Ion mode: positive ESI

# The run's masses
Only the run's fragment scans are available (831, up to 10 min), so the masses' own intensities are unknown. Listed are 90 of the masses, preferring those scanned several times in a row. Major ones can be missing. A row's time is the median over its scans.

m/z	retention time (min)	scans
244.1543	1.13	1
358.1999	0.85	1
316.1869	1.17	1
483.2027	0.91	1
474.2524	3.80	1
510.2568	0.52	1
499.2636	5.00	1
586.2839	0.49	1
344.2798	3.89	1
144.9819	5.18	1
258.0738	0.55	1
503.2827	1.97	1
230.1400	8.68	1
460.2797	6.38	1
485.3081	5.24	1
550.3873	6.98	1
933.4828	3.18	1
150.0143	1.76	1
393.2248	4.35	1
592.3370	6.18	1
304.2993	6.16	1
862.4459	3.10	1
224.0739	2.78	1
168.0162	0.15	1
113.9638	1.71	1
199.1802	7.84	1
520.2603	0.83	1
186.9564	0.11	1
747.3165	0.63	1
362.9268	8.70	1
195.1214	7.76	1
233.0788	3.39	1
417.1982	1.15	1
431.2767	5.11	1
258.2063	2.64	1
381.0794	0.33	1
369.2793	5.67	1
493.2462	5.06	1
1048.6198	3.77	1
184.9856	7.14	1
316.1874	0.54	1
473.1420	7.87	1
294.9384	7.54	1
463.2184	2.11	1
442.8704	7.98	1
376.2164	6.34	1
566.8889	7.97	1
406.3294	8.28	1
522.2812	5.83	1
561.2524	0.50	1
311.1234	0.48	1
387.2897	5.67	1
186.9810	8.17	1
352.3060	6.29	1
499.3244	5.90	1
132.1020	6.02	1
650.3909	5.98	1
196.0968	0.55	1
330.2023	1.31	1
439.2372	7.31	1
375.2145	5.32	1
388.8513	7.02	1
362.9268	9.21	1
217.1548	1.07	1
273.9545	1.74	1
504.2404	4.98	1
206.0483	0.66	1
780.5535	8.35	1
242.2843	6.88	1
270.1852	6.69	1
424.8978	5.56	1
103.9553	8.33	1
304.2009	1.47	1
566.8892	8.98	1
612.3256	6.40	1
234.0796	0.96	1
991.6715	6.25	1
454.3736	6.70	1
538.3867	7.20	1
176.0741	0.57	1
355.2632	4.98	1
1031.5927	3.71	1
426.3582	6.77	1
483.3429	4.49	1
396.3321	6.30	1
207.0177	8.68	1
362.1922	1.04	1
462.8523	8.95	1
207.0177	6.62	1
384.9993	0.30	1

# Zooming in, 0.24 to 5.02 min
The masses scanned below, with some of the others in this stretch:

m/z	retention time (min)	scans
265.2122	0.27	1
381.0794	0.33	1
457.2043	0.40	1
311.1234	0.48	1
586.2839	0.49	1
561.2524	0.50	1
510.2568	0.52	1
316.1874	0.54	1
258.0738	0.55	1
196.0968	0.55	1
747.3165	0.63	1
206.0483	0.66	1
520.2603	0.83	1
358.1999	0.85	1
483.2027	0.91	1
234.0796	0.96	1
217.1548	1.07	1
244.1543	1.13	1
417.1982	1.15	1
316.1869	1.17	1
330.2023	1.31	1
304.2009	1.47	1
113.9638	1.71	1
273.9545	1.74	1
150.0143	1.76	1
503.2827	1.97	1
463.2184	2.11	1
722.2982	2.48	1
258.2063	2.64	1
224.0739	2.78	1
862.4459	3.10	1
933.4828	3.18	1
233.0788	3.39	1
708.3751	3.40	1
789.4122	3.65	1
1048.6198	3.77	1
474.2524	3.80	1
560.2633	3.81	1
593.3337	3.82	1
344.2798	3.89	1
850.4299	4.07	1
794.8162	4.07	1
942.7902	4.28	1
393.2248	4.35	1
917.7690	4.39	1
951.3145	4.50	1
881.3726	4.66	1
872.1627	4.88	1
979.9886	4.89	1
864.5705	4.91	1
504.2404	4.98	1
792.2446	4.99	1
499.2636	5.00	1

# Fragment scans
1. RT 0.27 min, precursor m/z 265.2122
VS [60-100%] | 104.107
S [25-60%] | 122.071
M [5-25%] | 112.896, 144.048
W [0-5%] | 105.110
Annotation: Fragments with one fitting formula: 122.071 C6H8N3+, 104.107 C5H14NO+.

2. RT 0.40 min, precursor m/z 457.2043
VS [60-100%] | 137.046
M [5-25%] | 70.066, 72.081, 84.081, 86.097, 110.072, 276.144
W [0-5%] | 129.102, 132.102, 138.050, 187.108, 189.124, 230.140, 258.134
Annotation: Tentative composition C21H30N4NaO6+. This ion alone may not settle the call. (p = 0.74).
Peak formulas, by exact mass:
70.066 = C4H8N+
72.081 = C4H10N+
84.081 = C5H10N+
86.097 = C5H12N+
110.072 = C5H8N3+
132.102 = C6H14NO2+
137.046 = C5H5N4O+
187.108 = C8H15N2O3+
189.124 = C8H17N2O3+
276.144 = C12H22NO6+

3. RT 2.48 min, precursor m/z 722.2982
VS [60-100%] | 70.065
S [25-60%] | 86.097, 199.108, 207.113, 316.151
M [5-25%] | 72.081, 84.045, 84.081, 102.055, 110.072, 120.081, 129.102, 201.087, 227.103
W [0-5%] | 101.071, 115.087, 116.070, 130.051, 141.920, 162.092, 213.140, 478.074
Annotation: C31H44N7O13+; most likely C31H43N7O13 as [M+H]+. No structure assigned. (p = 0.89). Likely class: Polypeptides.
Candidates for C31H43N7O13 [M+H]+, with the chance of each:
CC(NC(=O)C(CCC(=O)O)NC(=O)C1CCCN1C(=O)C(CC(=O)O)NC(=O)CNC(=O)C(Cc1ccccc1)NC(=O)C(N)CO)C(=O)O (in silico), p=0.17
not listed, p=0.83
Peak formulas, by exact mass:
70.065 = C4H8N+
72.081 = C4H10N+
84.045 = C4H6NO+
84.081 = C5H10N+
86.097 = C5H12N+
102.055 = C4H8NO2+
110.072 = C5H8N3+
116.070 = C5H10NO2+
120.081 = C8H10N+
129.102 = C6H13N2O+
130.051 = C5H8NO3+
199.108 = C9H15N2O3+
201.087 = C8H13N2O4+
207.113 = C11H15N2O2+

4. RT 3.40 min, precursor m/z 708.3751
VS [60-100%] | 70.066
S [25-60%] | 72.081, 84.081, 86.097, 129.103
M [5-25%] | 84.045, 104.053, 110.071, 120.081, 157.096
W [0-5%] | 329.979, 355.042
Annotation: Fragments with one fitting formula: 129.103 C6H13N2O+, 120.081 C8H10N+, 110.071 C5H8N3+, 86.097 C5H12N+, 84.081 C5H10N+, 84.045 C4H6NO+, 72.081 C4H10N+, 70.066 C4H8N+.

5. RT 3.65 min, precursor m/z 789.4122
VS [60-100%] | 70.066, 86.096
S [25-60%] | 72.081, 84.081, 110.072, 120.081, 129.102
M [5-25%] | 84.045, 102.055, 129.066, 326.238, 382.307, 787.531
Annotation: Fragments with one fitting formula: 129.102 C6H13N2O+, 129.066 C5H9N2O2+, 120.081 C8H10N+, 102.055 C4H8NO2+, 86.096 C5H12N+, 84.081 C5H10N+, 84.045 C4H6NO+, 72.081 C4H10N+, 70.066 C4H8N+.

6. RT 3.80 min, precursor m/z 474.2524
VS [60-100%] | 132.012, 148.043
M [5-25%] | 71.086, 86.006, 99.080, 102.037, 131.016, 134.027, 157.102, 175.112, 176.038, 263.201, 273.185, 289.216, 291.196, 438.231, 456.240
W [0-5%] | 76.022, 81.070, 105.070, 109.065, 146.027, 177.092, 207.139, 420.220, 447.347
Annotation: C23H40NO7S+; most likely C23H39NO7S as [M+H]+. No structure assigned. A better scan would help confirm this. (p = 0.79).
Peak formulas, by exact mass:
71.086 = C5H11+
86.006 = C3H4NS+
99.080 = C6H11O+
102.037 = C4H8NS+
131.016 = C5H7O2S+
132.012 = C4H6NO2S+
134.027 = C4H8NO2S+
148.043 = C5H10NO2S+
157.102 = C12H13+
175.112 = C12H15O+
176.038 = C6H10NO3S+
263.201 = C17H27O2+
273.185 = C18H25O2+
289.216 = C19H29O2+
291.196 = C18H27O3+
438.231 = C23H36NO5S+ (2 H2O lost)

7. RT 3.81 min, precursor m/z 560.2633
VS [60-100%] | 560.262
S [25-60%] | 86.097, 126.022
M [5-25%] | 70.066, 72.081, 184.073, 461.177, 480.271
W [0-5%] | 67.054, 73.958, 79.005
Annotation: Fragments with one fitting formula: 86.097 C5H12N+, 72.081 C4H10N+, 70.066 C4H8N+, 67.054 C5H7+.

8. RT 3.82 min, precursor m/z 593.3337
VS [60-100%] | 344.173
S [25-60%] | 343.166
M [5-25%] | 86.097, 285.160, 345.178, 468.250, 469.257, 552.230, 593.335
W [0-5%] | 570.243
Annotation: C33H45N4O6+; most likely C33H44N4O6 as [M+H]+. No structure assigned. (p = 0.73). Likely class: Tetrapyrroles and derivatives.
Candidates for C33H44N4O6 [M+H]+, with the chance of each:
CCC1=C(C)C(Cc2[nH]c(C=C3N=C(CC4NC(=O)C(C)C4CC)C(C)=C3CCC(=O)O)c(CCC(=O)O)c2C)NC1=O (in silico), p=0.16
not listed, p=0.84
Peak formulas, by exact mass:
86.097 = C5H12N+
285.160 = C17H21N2O2+
343.166 = C19H23N2O4+
344.173 = C19H24N2O4+•
468.250 = C26H34N3O5+
593.335 = precursor

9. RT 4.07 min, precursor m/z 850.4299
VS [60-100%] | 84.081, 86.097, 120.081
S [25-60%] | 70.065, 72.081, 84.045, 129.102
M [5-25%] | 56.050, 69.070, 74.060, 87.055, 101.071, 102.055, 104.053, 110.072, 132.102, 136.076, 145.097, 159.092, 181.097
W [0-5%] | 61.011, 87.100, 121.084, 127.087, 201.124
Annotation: Fragments with one fitting formula: 159.092 C10H11N2+, 145.097 C6H13N2O2+, 136.076 C8H10NO+, 132.102 C6H14NO2+, 129.102 C6H13N2O+, 120.081 C8H10N+, 102.055 C4H8NO2+, 101.071 C4H9N2O+, 87.055 C3H7N2O+, 86.097 C5H12N+, 84.081 C5H10N+, 84.045 C4H6NO+, 74.060 C3H8NO+, 72.081 C4H10N+, 70.065 C4H8N+, 69.070 C5H9+, 56.050 C3H6N+.

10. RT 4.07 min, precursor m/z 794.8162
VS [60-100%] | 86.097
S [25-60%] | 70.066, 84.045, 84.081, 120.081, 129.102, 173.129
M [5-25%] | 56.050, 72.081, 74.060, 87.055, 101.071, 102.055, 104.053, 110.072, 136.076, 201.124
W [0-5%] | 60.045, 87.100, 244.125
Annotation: Fragments with one fitting formula: 173.129 C8H17N2O2+, 129.102 C6H13N2O+, 120.081 C8H10N+, 110.072 C5H8N3+, 102.055 C4H8NO2+, 101.071 C4H9N2O+, 87.055 C3H7N2O+, 86.097 C5H12N+, 84.081 C5H10N+, 84.045 C4H6NO+, 74.060 C3H8NO+, 72.081 C4H10N+, 70.066 C4H8N+, 56.050 C3H6N+.

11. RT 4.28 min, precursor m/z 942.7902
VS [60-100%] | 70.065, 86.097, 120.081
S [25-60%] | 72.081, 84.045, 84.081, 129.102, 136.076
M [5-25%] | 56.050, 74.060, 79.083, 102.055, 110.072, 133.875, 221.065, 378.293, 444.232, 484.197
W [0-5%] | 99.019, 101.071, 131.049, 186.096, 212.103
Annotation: Fragments with one fitting formula: 136.076 C8H10NO+, 120.081 C8H10N+, 102.055 C4H8NO2+, 86.097 C5H12N+, 84.081 C5H10N+, 84.045 C4H6NO+, 74.060 C3H8NO+, 72.081 C4H10N+, 70.065 C4H8N+, 56.050 C3H6N+.

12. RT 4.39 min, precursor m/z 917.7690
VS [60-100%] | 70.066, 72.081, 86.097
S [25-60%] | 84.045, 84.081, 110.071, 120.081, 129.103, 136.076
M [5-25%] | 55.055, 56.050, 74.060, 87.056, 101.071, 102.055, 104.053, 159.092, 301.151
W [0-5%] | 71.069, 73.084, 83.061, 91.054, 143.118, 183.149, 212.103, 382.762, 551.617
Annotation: Fragments with one fitting formula: 159.092 C10H11N2+, 136.076 C8H10NO+, 129.103 C6H13N2O+, 120.081 C8H10N+, 110.071 C5H8N3+, 102.055 C4H8NO2+, 101.071 C4H9N2O+, 87.056 C3H7N2O+, 86.097 C5H12N+, 84.081 C5H10N+, 84.045 C4H6NO+, 74.060 C3H8NO+, 72.081 C4H10N+, 70.066 C4H8N+, 56.050 C3H6N+, 55.055 C4H7+.

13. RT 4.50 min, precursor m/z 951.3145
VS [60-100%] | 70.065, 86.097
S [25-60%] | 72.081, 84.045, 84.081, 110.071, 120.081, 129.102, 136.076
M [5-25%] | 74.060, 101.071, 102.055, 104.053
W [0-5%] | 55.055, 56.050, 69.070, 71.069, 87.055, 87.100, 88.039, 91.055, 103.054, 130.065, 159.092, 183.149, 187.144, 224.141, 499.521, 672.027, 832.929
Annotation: Fragments with one fitting formula: 136.076 C8H10NO+, 129.102 C6H13N2O+, 120.081 C8H10N+, 110.071 C5H8N3+, 102.055 C4H8NO2+, 101.071 C4H9N2O+, 86.097 C5H12N+, 84.081 C5H10N+, 84.045 C4H6NO+, 74.060 C3H8NO+, 72.081 C4H10N+, 70.065 C4H8N+.

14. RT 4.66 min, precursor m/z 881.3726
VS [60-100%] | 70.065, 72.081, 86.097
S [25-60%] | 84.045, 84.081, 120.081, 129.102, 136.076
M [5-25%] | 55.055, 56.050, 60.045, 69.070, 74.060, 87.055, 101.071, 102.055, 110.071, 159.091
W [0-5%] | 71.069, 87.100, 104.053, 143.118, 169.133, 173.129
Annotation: Fragments with one fitting formula: 159.091 C10H11N2+, 136.076 C8H10NO+, 129.102 C6H13N2O+, 120.081 C8H10N+, 110.071 C5H8N3+, 102.055 C4H8NO2+, 101.071 C4H9N2O+, 87.055 C3H7N2O+, 86.097 C5H12N+, 84.081 C5H10N+, 84.045 C4H6NO+, 74.060 C3H8NO+, 72.081 C4H10N+, 70.065 C4H8N+, 69.070 C5H9+, 60.045 C2H6NO+, 56.050 C3H6N+, 55.055 C4H7+.

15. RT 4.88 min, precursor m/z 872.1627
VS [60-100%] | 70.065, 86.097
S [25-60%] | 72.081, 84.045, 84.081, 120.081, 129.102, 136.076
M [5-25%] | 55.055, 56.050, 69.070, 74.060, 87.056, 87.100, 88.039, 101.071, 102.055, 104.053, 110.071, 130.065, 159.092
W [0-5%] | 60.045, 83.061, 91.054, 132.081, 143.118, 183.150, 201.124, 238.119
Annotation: Fragments with one fitting formula: 159.092 C10H11N2+, 136.076 C8H10NO+, 130.065 C9H8N+, 129.102 C6H13N2O+, 120.081 C8H10N+, 110.071 C5H8N3+, 102.055 C4H8NO2+, 101.071 C4H9N2O+, 88.039 C3H6NO2+, 87.056 C3H7N2O+, 86.097 C5H12N+, 84.081 C5H10N+, 84.045 C4H6NO+, 74.060 C3H8NO+, 72.081 C4H10N+, 70.065 C4H8N+, 69.070 C5H9+, 56.050 C3H6N+, 55.055 C4H7+.

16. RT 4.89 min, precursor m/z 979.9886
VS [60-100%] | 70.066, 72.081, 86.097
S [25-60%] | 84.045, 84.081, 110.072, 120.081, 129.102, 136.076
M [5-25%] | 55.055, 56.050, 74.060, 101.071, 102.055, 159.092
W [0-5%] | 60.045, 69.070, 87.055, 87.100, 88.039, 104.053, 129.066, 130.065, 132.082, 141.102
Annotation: Fragments with one fitting formula: 159.092 C10H11N2+, 136.076 C8H10NO+, 120.081 C8H10N+, 102.055 C4H8NO2+, 101.071 C4H9N2O+, 86.097 C5H12N+, 84.081 C5H10N+, 84.045 C4H6NO+, 74.060 C3H8NO+, 72.081 C4H10N+, 70.066 C4H8N+, 56.050 C3H6N+, 55.055 C4H7+.

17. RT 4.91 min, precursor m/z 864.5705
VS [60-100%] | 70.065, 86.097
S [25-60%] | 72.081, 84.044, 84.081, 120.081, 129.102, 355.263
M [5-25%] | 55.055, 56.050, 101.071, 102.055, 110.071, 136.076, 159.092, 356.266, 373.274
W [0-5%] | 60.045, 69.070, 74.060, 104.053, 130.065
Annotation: Fragments with one fitting formula: 159.092 C10H11N2+, 136.076 C8H10NO+, 120.081 C8H10N+, 110.071 C5H8N3+, 102.055 C4H8NO2+, 101.071 C4H9N2O+, 86.097 C5H12N+, 84.081 C5H10N+, 84.044 C4H6NO+, 72.081 C4H10N+, 70.065 C4H8N+, 56.050 C3H6N+, 55.055 C4H7+.

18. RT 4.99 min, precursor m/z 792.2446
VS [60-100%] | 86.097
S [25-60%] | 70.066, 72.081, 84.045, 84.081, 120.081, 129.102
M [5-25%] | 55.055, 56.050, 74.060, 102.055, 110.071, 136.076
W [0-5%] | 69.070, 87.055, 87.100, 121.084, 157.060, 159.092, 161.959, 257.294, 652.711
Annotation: Fragments with one fitting formula: 136.076 C8H10NO+, 120.081 C8H10N+, 110.071 C5H8N3+, 102.055 C4H8NO2+, 86.097 C5H12N+, 84.081 C5H10N+, 84.045 C4H6NO+, 74.060 C3H8NO+, 72.081 C4H10N+, 70.066 C4H8N+, 56.050 C3H6N+, 55.055 C4H7+.

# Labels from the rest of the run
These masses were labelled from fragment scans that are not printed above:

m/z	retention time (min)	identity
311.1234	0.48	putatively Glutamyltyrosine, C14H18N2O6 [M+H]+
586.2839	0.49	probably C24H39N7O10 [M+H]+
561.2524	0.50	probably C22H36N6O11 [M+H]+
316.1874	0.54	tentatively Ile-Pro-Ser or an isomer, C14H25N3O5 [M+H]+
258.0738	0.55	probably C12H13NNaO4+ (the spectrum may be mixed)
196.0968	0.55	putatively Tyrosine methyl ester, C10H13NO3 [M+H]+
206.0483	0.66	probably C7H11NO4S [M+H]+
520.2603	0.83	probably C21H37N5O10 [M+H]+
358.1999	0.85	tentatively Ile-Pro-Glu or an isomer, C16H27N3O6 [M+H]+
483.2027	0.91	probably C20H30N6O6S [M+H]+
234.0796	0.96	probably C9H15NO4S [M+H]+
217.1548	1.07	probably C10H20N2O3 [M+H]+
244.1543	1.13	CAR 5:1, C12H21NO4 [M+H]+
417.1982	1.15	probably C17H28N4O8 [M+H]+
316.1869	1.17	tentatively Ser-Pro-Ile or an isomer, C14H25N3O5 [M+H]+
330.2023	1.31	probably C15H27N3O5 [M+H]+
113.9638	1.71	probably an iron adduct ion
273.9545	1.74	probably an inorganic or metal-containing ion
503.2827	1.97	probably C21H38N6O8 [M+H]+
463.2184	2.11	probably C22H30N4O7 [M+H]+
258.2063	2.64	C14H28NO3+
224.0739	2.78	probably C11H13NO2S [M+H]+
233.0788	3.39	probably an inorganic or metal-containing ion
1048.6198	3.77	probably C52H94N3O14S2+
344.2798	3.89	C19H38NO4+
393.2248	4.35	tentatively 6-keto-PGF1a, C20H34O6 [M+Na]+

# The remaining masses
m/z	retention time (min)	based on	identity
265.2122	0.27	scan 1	unknown
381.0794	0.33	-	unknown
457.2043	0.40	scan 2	tentatively C21H30N4NaO6+
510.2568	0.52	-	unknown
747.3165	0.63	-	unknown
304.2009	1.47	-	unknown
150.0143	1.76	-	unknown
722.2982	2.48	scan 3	probably C31H43N7O13 [M+H]+
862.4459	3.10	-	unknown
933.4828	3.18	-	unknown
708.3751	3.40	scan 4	unknown
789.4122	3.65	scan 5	unknown
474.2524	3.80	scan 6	probably C23H39NO7S [M+H]+
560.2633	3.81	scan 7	unknown
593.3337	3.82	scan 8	probably C33H44N4O6 [M+H]+
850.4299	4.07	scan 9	unknown
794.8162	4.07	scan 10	unknown
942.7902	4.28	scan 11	unknown
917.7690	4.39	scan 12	unknown
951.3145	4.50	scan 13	unknown
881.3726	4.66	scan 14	unknown
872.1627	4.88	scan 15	unknown
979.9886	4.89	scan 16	unknown
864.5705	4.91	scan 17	unknown
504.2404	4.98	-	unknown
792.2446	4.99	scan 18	unknown
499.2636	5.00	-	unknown